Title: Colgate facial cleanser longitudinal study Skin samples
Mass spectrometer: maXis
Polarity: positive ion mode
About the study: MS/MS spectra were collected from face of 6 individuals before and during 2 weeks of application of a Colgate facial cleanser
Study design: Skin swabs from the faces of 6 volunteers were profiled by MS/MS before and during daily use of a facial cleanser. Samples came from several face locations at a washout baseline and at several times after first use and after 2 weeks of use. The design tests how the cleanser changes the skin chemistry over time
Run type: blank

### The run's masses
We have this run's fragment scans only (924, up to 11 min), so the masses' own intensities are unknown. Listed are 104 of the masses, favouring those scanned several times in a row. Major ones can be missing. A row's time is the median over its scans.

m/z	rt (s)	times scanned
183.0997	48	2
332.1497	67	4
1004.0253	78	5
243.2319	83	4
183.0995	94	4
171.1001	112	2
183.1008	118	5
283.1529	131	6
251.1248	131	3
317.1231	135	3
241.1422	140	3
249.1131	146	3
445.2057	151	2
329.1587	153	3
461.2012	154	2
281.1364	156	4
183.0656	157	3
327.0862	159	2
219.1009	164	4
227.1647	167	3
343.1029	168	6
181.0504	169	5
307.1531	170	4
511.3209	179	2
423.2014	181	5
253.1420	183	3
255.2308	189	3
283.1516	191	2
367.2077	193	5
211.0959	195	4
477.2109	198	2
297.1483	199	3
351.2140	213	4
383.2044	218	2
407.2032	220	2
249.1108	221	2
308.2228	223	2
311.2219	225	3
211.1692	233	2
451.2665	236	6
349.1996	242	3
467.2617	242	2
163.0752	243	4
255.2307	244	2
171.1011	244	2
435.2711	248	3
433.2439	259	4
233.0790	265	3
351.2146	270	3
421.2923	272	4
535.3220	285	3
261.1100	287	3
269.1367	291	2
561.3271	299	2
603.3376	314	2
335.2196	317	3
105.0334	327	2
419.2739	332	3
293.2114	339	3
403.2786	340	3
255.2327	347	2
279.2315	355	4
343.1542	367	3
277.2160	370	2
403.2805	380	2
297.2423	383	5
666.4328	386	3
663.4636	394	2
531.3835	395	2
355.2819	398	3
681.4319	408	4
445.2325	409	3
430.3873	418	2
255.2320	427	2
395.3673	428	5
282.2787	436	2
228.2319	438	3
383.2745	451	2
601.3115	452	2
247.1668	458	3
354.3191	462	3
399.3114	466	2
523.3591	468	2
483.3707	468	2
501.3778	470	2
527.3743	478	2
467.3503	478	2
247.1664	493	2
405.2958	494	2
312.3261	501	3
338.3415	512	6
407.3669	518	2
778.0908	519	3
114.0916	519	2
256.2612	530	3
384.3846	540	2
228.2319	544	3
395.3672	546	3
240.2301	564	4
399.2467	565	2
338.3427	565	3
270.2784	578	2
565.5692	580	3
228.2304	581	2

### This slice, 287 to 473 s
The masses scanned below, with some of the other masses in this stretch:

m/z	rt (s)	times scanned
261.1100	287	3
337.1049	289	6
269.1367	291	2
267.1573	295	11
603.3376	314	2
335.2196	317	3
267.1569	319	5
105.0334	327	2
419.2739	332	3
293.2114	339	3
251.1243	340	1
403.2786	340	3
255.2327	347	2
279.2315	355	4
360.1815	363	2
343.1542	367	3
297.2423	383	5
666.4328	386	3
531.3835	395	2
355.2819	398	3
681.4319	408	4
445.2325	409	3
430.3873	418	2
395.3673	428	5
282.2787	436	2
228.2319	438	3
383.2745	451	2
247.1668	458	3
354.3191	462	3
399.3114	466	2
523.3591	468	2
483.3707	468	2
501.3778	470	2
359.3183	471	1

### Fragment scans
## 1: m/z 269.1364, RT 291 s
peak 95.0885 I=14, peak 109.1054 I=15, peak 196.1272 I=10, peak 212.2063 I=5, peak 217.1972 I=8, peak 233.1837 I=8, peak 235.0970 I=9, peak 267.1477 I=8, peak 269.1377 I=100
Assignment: Best ion formula, uncertain: C14H21O5+. This spectrum alone may not be enough to confirm it.

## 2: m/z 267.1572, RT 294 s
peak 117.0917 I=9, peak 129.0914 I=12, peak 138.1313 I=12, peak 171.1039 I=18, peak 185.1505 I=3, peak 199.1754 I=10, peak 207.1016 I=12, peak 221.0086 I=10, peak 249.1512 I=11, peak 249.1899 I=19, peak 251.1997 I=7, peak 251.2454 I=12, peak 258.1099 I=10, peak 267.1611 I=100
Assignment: Best ion formula, uncertain: C15H23O4+. A better scan would help confirm this.

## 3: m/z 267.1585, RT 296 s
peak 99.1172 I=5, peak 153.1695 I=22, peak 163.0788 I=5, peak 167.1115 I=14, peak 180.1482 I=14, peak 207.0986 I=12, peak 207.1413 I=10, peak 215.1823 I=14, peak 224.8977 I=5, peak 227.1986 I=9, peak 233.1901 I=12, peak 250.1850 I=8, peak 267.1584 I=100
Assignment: Best ion formula, uncertain: C15H23O4+. A better scan would help confirm this.

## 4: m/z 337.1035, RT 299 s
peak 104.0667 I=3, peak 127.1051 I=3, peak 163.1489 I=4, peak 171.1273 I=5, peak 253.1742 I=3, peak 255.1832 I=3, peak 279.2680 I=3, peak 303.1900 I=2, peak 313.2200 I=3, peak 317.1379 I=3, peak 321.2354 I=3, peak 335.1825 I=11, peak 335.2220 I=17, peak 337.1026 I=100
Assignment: Best ion formula, uncertain: C18H18NaO5+. Another ion of the same compound would help confirm this.

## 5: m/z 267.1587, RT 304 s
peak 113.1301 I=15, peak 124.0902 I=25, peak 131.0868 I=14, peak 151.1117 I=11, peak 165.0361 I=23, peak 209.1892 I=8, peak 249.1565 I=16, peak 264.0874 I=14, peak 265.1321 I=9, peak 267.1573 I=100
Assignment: Best ion formula, uncertain: C15H23O4+. A better scan would help confirm this.

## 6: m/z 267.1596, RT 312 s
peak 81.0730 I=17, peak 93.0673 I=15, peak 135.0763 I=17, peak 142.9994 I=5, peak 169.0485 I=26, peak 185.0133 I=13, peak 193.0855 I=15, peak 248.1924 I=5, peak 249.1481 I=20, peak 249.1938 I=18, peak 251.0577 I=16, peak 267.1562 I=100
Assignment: Best ion formula, uncertain: C15H23O4+.

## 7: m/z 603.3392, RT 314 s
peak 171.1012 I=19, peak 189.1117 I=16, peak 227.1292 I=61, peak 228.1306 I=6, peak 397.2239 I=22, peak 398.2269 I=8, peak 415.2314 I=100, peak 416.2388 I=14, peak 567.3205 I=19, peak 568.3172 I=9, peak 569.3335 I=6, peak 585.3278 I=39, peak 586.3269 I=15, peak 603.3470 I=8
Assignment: Best ion formula, uncertain: C30H51O12+.
Peak formulas, by exact mass: m/z 171.1012 C9H15O3+; m/z 189.1117 C9H17O4+; m/z 227.1292 C12H19O4+; m/z 397.2239 C21H33O7+; m/z 415.2314 C21H35O8+; m/z 585.3278 C30H49O11+

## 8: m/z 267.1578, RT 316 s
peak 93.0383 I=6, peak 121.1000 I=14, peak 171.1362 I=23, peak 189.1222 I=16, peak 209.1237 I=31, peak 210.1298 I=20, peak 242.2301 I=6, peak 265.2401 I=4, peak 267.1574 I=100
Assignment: Best ion formula, uncertain: C15H23O4+. A better scan would help confirm this.

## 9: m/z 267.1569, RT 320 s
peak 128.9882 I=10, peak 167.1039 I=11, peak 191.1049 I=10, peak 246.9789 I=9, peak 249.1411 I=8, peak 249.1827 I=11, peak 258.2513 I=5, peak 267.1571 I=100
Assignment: Best ion formula, uncertain: C15H23O4+. A better scan would help confirm this.

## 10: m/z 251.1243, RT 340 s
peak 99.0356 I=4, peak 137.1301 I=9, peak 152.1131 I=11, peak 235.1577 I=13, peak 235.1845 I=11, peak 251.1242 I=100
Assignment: Best ion formula, uncertain: C12H20NaO4+.

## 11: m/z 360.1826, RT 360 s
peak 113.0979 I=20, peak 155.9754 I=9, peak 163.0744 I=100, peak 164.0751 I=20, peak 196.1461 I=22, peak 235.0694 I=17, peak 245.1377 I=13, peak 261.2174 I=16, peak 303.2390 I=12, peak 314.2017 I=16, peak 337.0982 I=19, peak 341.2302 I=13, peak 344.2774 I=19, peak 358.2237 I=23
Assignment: Best ion formula, uncertain: C20H26NO5+. A better scan would help confirm this. Much of the strong signal is not assigned to this ion.

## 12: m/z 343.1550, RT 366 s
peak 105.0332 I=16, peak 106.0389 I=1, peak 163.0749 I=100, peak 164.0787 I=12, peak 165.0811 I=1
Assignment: Tentatively Di(propylene glycol) dibenzoate, CC(COCC(C)OC(=O)c1ccccc1)OC(=O)c1ccccc1 (C20H22O5, [M+H]+). Confidence 0.61. Likely class: Benzene and substituted derivatives.
Peak formulas, by exact mass: m/z 105.0332 C7H5O+; m/z 163.0749 C10H11O2+
Chance of each structure for C20H22O5 [M+H]+: Di(propylene glycol) dibenzoate, CC(COCC(C)OC(=O)c1ccccc1)OC(=O)c1ccccc1: 61%; 2-(2-benzoyloxypropoxy)propyl benzoate, CC(COC(=O)c1ccccc1)OCC(C)OC(=O)c1ccccc1: 11%; 3-(3-benzoyloxypropoxy)propyl benzoate, O=C(OCCCOCCCOC(=O)c1ccccc1)c1ccccc1: 10%; 2-(1-benzoyloxypropan-2-yloxy)propyl benzoate, CC(COC(=O)c1ccccc1)OC(C)COC(=O)c1ccccc1: 9%; other: 9%

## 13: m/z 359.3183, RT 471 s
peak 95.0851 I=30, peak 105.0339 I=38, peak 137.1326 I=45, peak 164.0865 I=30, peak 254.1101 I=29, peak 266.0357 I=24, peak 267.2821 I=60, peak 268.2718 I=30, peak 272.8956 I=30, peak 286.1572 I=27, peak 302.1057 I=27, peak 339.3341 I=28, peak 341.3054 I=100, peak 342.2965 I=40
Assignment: By mass alone: 137.1326 C10H17+, 95.0851 C7H11+.

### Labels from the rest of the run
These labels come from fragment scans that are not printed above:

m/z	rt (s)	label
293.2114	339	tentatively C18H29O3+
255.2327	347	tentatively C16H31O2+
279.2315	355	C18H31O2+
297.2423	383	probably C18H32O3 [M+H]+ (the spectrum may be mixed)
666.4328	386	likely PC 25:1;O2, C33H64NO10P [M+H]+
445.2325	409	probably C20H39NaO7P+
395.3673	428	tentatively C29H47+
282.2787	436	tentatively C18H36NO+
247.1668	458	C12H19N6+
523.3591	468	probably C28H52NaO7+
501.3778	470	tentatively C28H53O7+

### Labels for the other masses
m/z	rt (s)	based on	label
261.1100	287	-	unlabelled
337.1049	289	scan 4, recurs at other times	tentatively C18H18NaO5+ (perhaps background, or a peak's tail)
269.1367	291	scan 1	tentatively C14H21O5+
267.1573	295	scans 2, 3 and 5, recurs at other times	tentatively C15H23O4+ (perhaps background, or a peak's tail)
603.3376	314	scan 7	tentatively C30H51O12+
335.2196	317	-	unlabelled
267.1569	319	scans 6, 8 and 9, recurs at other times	tentatively C15H23O4+ (perhaps background, or a peak's tail)
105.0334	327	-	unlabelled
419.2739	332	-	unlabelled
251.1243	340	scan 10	tentatively C12H20NaO4+
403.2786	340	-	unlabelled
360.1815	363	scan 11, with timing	probably [M+NH4]+ of the molecule that gives 343.1542 (tentatively Di(propylene glycol) dibenzoate), usually a lab contaminant
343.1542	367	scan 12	tentatively Di(propylene glycol) dibenzoate, C20H22O5 [M+H]+, usually a lab contaminant
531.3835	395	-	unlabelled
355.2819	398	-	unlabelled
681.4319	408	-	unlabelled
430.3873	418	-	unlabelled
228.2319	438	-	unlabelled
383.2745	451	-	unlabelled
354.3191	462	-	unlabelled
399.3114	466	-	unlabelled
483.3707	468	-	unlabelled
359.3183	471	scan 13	unlabelled

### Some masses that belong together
- At 367 s, 2 masses probably come from one molecule, tentatively Di(propylene glycol) dibenzoate (C20H22O5), usually a lab contaminant: 343.1542 [M+H]+ and 360.1815 [M+NH4]+.